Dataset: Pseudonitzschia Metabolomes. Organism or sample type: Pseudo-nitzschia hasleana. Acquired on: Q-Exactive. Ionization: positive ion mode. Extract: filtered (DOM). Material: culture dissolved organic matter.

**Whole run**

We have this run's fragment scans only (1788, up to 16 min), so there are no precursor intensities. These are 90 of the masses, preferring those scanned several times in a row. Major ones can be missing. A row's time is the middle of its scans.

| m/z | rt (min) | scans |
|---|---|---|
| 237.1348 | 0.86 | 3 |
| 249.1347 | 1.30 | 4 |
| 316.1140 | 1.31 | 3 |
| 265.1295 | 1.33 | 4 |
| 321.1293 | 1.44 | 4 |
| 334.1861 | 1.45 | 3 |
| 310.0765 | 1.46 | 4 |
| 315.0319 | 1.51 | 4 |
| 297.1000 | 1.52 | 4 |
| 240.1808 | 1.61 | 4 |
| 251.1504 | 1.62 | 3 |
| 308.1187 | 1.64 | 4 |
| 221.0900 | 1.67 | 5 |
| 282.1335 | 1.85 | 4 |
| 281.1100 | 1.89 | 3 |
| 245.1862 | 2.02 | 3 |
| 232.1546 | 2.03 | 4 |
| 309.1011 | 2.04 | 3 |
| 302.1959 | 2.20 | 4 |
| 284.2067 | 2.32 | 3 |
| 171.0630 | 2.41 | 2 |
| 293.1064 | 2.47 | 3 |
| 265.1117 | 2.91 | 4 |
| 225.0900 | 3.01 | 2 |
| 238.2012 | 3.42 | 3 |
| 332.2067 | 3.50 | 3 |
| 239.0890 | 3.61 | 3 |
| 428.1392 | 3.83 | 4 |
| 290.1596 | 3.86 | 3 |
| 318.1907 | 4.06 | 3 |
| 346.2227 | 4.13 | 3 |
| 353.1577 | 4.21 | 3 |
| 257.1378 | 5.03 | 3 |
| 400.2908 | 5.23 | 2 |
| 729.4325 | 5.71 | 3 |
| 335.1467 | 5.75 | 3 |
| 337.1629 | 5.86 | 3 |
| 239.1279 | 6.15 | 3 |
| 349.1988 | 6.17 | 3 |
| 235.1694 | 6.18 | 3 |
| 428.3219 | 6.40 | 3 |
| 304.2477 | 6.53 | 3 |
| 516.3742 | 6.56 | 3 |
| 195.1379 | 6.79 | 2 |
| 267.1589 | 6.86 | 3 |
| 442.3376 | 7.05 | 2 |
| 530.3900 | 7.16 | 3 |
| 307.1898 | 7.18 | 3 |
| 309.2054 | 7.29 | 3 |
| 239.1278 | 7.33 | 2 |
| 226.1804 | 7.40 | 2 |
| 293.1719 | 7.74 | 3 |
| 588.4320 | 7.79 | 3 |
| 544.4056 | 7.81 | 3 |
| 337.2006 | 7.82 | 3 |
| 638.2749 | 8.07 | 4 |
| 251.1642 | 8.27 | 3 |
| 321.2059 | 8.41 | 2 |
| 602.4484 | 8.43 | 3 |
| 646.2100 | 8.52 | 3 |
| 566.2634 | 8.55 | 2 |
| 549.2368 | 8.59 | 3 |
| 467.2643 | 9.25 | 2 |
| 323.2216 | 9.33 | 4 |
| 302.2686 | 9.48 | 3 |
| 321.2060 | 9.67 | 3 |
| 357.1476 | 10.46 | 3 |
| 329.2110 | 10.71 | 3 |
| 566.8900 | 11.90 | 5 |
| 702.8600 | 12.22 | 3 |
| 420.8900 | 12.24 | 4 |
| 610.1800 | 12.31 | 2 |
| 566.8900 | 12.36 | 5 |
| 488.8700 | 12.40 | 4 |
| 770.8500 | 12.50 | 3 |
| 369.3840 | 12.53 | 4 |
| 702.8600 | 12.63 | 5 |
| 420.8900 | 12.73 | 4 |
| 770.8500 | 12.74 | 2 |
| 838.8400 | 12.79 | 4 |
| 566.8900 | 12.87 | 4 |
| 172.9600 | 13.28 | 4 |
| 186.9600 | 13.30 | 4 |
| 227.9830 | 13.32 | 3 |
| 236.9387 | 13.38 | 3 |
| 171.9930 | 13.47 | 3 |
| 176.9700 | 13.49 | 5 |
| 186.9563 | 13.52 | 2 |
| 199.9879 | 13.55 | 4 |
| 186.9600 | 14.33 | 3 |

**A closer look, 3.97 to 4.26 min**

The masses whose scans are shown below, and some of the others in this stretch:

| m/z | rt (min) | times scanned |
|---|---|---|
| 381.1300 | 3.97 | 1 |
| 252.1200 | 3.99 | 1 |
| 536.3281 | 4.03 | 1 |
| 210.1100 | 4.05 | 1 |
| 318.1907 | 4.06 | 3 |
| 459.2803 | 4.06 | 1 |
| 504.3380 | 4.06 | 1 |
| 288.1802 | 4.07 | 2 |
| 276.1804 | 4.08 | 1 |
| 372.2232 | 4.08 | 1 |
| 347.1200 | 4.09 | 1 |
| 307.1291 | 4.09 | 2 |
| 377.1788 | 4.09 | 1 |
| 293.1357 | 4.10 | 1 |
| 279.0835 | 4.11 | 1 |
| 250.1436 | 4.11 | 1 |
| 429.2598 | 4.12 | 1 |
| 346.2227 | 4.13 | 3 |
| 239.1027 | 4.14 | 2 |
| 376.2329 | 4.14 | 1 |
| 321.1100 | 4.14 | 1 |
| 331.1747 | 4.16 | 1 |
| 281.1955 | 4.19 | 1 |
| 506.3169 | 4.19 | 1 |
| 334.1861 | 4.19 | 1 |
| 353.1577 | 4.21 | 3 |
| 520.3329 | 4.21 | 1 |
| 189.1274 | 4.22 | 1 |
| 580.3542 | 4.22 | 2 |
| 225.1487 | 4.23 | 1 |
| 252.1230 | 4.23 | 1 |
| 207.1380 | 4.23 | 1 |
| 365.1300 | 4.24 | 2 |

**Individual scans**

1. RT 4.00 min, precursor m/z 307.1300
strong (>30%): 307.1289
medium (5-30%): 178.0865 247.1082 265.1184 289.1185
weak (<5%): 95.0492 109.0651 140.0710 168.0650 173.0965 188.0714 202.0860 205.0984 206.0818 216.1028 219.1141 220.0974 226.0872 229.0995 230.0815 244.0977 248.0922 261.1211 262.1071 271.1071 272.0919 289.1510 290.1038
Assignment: Ion C15H19N2O5+, likely [M+H]+ of C15H18N2O5; structure open. (p = 0.88).
Assigned peaks: 307.1289 = C15H19N2O5+ precursor; 290.1038 = C15H16NO5+ (NH3 lost); 289.1185 = C15H17N2O4+ (H2O lost); 272.0919 = C15H14NO4+ (H2O + NH3 lost); 271.1071 = C15H15N2O3+ (2 H2O lost); 265.1184 = C13H17N2O4+ (C2H2O lost); 262.1071 = C14H16NO4+ (CH3NO lost); 248.0922 = C13H14NO4+ (C2H5NO lost); 247.1082 = C13H15N2O3+ (C2H4O2 lost); 244.0977 = C14H14NO3+ (CH5NO2 lost); 230.0815 = C13H12NO3+ (C2H7NO2 lost); 226.0872 = C14H12NO2+; 220.0974 = C12H14NO3+ (C3H5NO2 lost); 219.1141 = C12H15N2O2+ (C3H4O3 lost); 216.1028 = C13H14NO2+ (C2H5NO3 lost); 206.0818 = C11H12NO3+; 202.0860 = C12H12NO2+; 188.0714 = C11H10NO2+; 178.0865 = C10H12NO2+; 173.0965 = C12H13O+; 168.0650 = C8H10NO3+; 140.0710 = C7H10NO2+; 109.0651 = C7H9O+; 95.0492 = C6H7O+

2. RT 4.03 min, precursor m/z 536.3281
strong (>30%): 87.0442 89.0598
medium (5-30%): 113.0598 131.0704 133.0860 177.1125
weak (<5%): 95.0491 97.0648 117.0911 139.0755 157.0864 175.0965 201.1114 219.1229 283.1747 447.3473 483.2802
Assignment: Ion C22H50NO13+, likely [M+NH4]+ of C22H46O13; structure open. (p = 0.84). Likely class: Organooxygen compounds.
Assigned peaks: 177.1125 = C8H17O4+; 175.0965 = C8H15O4+; 157.0864 = C8H13O3+; 133.0860 = C6H13O3+; 131.0704 = C6H11O3+; 117.0911 = C6H13O2+; 113.0598 = C6H9O2+; 95.0491 = C6H7O+; 89.0598 = C4H9O2+; 87.0442 = C4H7O2+

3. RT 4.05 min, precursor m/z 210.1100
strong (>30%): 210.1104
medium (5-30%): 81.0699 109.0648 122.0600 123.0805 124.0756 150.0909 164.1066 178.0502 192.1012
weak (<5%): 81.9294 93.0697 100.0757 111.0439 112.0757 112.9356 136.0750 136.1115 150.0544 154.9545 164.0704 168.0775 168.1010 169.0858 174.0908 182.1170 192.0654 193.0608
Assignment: The ion is C9H17NNaO3+. Another ion of the same compound would help confirm this. (p = 0.96).
Assigned peaks: 210.1104 = C9H17NNaO3+ precursor; 169.0858 = C9H13O3+; 150.0909 = C9H12NO+; 136.1115 = C9H14N+; 136.0750 = C8H10NO+; 124.0756 = C7H10NO+; 123.0805 = C8H11O+; 122.0600 = C7H8NO+; 112.0757 = C6H10NO+ (C3H7NaO2 lost); 111.0439 = C6H7O2+; 109.0648 = C7H9O+; 100.0757 = C5H10NO+; 93.0697 = C7H9+; 81.0699 = C6H9+

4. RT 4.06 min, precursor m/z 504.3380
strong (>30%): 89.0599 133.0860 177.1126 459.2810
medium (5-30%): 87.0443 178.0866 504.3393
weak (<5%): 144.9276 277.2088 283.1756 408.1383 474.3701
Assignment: Ion C22H50NO11+, likely [M+NH4]+ of C22H46O11; structure open. (p = 0.93). Likely class: Organooxygen compounds.
Assigned peaks: 504.3393 = C22H50NO11+ precursor; 459.2810 = C20H43O11+ (C2H7N lost); 178.0866 = C10H12NO2+; 177.1126 = C8H17O4+; 133.0860 = C6H13O3+; 89.0599 = C4H9O2+; 87.0443 = C4H7O2+
Possible structures for C22H46O11 [M+NH4]+ (probability): CCOCCOCCOCCOCCOCCOCCOCCOCCOCCOCCO 56%; OCCOCCOCCOCCOCCCCOCCOCCOCCOCCOCCO 3%; something else 41%

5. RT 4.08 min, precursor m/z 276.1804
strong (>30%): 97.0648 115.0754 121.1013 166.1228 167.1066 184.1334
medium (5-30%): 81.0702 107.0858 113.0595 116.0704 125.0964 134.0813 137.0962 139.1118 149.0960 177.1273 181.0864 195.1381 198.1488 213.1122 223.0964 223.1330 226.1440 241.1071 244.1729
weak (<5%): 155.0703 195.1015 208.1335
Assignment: Ion C13H26NO5+, likely [M+H]+ of C13H25NO5; structure open. A better scan would help confirm this. (p = 0.72).
Assigned peaks: 226.1440 = C12H20NO3+; 223.1330 = C13H19O3+ (2 H2O + NH3 lost); 213.1122 = C11H17O4+; 208.1335 = C12H18NO2+; 198.1488 = C11H20NO2+ (C2H6O3 lost); 195.1381 = C12H19O2+; 195.1015 = C11H15O3+; 184.1334 = C10H18NO2+ (C3H8O3 lost); 181.0864 = C10H13O3+; 177.1273 = C12H17O+; 167.1066 = C10H15O2+; 166.1228 = C10H16NO+; 149.0960 = C10H13O+; 139.1118 = C9H15O+; 137.0962 = C9H13O+; 134.0813 = C5H12NO3+; 125.0964 = C8H13O+; 121.1013 = C9H13+; 116.0704 = C5H10NO2+; 115.0754 = C6H11O2+; 113.0595 = C6H9O2+; 107.0858 = C8H11+; 97.0648 = C6H9O+; 81.0702 = C6H9+
Possible structures for C13H25NO5 [M+H]+ (probability): O=C(O)CCCCCCCC(=O)N(CCO)CCO (in silico) 14%; something else 86%

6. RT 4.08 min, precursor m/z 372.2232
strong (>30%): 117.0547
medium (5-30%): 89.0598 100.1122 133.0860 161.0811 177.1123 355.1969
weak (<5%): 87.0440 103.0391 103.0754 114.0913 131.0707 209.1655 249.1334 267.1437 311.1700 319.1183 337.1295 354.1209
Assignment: The ion is C15H34NO9+. (p = 1.00). Likely class: Carboxylic acids and derivatives.
Assigned peaks: 355.1969 = C15H31O9+ (NH3 lost); 177.1123 = C8H17O4+; 161.0811 = C7H13O4+; 133.0860 = C6H13O3+; 117.0547 = C5H9O3+; 89.0598 = C4H9O2+

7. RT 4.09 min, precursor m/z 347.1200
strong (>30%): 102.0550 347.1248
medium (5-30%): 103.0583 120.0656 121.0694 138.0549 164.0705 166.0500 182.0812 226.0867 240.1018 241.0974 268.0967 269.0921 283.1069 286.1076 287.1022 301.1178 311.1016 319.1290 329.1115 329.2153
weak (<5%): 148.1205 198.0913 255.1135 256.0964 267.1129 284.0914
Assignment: Probably not a sample metabolite as such: calcium adduct ion, CaC17H24N2OCl+. (p = 0.52)

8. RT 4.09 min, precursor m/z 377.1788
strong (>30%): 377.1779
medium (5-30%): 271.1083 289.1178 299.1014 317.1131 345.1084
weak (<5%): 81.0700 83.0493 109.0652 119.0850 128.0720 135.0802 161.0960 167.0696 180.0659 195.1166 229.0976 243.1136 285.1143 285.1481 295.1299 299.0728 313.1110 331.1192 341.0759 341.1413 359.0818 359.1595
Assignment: The ion is C15H30NaO9+. Another ion of the same compound would help confirm this.

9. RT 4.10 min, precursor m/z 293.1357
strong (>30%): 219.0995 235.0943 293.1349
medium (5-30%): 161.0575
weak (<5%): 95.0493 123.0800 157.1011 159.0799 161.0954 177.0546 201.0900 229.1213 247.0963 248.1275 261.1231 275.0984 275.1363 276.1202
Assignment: Ion formula probably C14H22NaO5+. Another ion of the same compound would help confirm this. (p = 0.68).
Assigned peaks: 293.1349 = C14H22NaO5+ precursor; 235.0943 = C11H16NaO4+ (C3H6O lost); 219.0995 = C11H16NaO3+ (C3H6O2 lost); 161.0575 = C8H10NaO2+

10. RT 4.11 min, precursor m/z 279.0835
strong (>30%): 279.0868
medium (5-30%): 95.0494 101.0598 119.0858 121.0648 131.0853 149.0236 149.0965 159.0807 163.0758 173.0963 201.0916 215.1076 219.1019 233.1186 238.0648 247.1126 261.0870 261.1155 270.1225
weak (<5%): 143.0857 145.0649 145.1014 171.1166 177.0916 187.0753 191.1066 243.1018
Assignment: By mass alone: 149.0965 C10H13O+, 121.0648 C8H9O+, 119.0858 C9H11+, 101.0598 C5H9O2+, 95.0494 C6H7O+. No confident formula. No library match.

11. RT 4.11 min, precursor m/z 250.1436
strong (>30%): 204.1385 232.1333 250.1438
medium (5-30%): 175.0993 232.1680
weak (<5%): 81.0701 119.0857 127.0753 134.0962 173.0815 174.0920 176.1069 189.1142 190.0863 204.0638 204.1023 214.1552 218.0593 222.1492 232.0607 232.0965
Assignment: The ion is C14H20NO3+. (p = 1.00).
Assigned peaks: 250.1438 = C14H20NO3+ precursor; 232.1333 = C14H18NO2+ (H2O lost); 204.1385 = C13H18NO+ (CH2O2 lost); 204.1023 = C12H14NO2+ (C2H6O lost); 175.0993 = C11H13NO+•; 119.0857 = C9H11+

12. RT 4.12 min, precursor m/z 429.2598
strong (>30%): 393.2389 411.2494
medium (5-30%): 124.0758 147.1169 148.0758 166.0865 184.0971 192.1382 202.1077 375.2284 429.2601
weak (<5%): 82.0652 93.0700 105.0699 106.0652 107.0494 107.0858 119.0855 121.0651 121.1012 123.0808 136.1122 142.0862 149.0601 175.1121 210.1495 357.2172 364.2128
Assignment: Ion C21H37N2O7+, likely [M+H]+ of C21H36N2O7; structure open. (p = 0.98).
Assigned peaks: 429.2601 = C21H37N2O7+ precursor; 411.2494 = C21H35N2O6+ (H2O lost); 393.2389 = C21H33N2O5+ (2 H2O lost); 375.2284 = C21H31N2O4+ (3 H2O lost); 202.1077 = C9H16NO4+; 192.1382 = C12H18NO+; 184.0971 = C9H14NO3+; 175.1121 = C12H15O+; 166.0865 = C9H12NO2+; 148.0758 = C9H10NO+; 147.1169 = C11H15+; 136.1122 = C9H14N+; 124.0758 = C7H10NO+; 105.0699 = C8H9+

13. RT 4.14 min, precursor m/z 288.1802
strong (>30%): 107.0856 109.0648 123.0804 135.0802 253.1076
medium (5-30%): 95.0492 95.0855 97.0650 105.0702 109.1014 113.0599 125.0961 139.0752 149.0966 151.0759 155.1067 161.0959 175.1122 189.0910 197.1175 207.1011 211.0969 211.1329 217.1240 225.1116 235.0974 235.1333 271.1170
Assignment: Ion formula probably C14H26NO5+. A better scan would help confirm this. (p = 0.61).
Assigned peaks: 235.1333 = C14H19O3+ (2 H2O + NH3 lost); 225.1116 = C12H17O4+; 211.1329 = C12H19O3+ (C2H7NO2 lost); 211.0969 = C11H15O4+; 207.1011 = C12H15O3+; 197.1175 = C11H17O3+ (C3H9NO2 lost); 189.0910 = C12H13O2+; 175.1122 = C12H15O+; 161.0959 = C11H13O+; 155.1067 = C9H15O2+; 151.0759 = C9H11O2+; 149.0966 = C10H13O+; 139.0752 = C8H11O2+; 135.0802 = C9H11O+; 125.0961 = C8H13O+; 123.0804 = C8H11O+; 113.0599 = C6H9O2+; 109.1014 = C8H13+; 109.0648 = C7H9O+; 107.0856 = C8H11+; 105.0702 = C8H9+; 97.0650 = C6H9O+; 95.0855 = C7H11+; 95.0492 = C6H7O+

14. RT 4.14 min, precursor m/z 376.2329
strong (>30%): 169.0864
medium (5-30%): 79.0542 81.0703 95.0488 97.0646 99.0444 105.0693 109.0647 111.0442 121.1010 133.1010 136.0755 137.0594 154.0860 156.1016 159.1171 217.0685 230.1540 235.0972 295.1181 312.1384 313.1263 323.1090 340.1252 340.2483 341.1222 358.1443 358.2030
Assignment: Ion formula probably C18H34NO7+. (p = 0.59).
Assigned peaks: 230.1540 = C15H20NO+; 169.0864 = C9H13O3+; 159.1171 = C12H15+; 156.1016 = C8H14NO2+; 154.0860 = C8H12NO2+; 137.0594 = C8H9O2+; 133.1010 = C10H13+; 121.1010 = C9H13+; 111.0442 = C6H7O2+; 109.0647 = C7H9O+; 105.0693 = C8H9+; 99.0444 = C5H7O2+; 97.0646 = C6H9O+; 95.0488 = C6H7O+; 81.0703 = C6H9+; 79.0542 = C6H7+

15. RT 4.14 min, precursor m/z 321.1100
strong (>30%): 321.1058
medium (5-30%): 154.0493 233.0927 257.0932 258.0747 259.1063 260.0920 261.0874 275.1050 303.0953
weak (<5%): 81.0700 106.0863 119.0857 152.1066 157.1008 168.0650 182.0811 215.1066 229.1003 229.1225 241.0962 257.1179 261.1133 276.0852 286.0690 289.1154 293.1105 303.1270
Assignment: Probably not a sample metabolite as such: calcium adduct ion, CaC12H22N2O4Na+. (p = 0.57)

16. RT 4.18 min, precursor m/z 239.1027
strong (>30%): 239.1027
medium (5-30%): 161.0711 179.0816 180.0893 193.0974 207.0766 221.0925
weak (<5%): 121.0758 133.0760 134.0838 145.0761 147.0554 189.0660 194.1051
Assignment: Ion C11H15N2O4+, likely [M+H]+ of C11H14N2O4; structure open. (p = 0.97).
Assigned peaks: 239.1027 = C11H15N2O4+ precursor; 221.0925 = C11H13N2O3+ (H2O lost); 207.0766 = C10H11N2O3+ (CH4O lost); 193.0974 = C10H13N2O2+ (CH2O2 lost); 189.0660 = C10H9N2O2+; 180.0893 = C9H12N2O2+•; 179.0816 = C9H11N2O2+ (C2H4O2 lost); 161.0711 = C9H9N2O+ (C2H6O3 lost); 147.0554 = C8H7N2O+ (C3H8O3 lost); 145.0761 = C9H9N2+ (C2H6O4 lost); 133.0760 = C8H9N2+
Possible structures for C11H14N2O4 [M+H]+ (probability): 3-[5-(3-methoxy-3-oxopropyl)pyrazin-2-yl]propanoic acid, COC(=O)CCc1cnc(CCC(=O)O)cn1 17%; something else 83%

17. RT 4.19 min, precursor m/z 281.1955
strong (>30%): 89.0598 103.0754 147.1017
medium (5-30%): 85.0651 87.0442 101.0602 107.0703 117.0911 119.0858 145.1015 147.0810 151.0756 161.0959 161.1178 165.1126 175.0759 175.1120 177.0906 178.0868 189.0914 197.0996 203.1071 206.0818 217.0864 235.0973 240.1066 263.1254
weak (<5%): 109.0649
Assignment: Ion C13H29O6+, likely [M+H]+ of C13H28O6; structure open. (p = 0.97).
Assigned peaks: 165.1126 = C7H17O4+; 161.1178 = C8H17O3+; 151.0756 = C9H11O2+; 147.1017 = C7H15O3+; 147.0810 = C10H11O+; 145.1015 = C11H13+; 119.0858 = C9H11+; 117.0911 = C6H13O2+; 107.0703 = C4H11O3+; 103.0754 = C5H11O2+; 101.0602 = C5H9O2+; 89.0598 = C4H9O2+; 87.0442 = C4H7O2+; 85.0651 = C5H9O+

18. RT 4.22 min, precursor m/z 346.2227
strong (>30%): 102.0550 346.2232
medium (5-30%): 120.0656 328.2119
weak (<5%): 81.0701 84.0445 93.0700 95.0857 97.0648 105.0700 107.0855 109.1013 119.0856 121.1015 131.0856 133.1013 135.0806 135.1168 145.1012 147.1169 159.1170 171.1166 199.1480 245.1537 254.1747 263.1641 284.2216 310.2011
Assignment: Ion C17H32NO6+, likely [M+H]+ of C17H31NO6; structure open. (p = 0.75).
Assigned peaks: 346.2232 = C17H32NO6+ precursor; 328.2119 = C17H30NO5+ (H2O lost); 159.1170 = C12H15+; 147.1169 = C11H15+; 145.1012 = C11H13+; 133.1013 = C10H13+; 120.0656 = C4H10NO3+; 119.0856 = C9H11+; 107.0855 = C8H11+; 105.0700 = C8H9+; 102.0550 = C4H8NO2+; 95.0857 = C7H11+; 93.0700 = C7H9+; 81.0701 = C6H9+

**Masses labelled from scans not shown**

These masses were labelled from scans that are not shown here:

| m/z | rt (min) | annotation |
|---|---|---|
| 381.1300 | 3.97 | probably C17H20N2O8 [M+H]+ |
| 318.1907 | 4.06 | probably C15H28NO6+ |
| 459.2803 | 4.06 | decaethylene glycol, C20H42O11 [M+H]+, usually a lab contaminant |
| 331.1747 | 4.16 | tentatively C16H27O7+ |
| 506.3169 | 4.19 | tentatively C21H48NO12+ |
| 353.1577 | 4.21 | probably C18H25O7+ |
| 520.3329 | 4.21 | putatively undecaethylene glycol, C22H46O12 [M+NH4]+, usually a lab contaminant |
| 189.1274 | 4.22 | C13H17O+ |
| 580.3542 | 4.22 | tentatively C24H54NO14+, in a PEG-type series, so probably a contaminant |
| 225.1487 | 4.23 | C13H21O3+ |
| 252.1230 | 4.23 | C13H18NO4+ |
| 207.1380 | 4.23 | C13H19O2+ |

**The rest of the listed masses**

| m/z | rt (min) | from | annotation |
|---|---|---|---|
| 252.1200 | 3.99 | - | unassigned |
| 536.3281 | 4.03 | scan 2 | probably C22H46O13 [M+NH4]+, in a PEG-type series, so probably a contaminant |
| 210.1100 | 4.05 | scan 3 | probably C9H17NNaO3+ |
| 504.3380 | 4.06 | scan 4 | probably C22H46O11 [M+NH4]+, in a PEG-type series, so probably a contaminant |
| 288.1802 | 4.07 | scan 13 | tentatively C14H26NO5+ |
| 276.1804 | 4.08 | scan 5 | probably C13H25NO5 [M+H]+ |
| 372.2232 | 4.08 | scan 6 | C15H34NO9+, in a PEG-type series, so probably a contaminant |
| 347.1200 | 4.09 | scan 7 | probably a calcium adduct ion |
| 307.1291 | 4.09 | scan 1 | probably C15H18N2O5 [M+H]+ |
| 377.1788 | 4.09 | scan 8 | probably C15H30NaO9+ |
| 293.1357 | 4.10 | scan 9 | tentatively C14H22NaO5+ |
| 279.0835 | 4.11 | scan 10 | unassigned |
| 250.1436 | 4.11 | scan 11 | C14H20NO3+ |
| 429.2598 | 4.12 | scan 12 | probably C21H36N2O7 [M+H]+ |
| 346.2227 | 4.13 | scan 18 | probably C17H31NO6 [M+H]+ |
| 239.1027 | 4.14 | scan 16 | probably C11H14N2O4 [M+H]+ |
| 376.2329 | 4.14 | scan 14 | tentatively C18H34NO7+ |
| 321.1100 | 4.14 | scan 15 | probably a calcium adduct ion |
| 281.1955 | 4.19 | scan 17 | probably C13H28O6 [M+H]+ |
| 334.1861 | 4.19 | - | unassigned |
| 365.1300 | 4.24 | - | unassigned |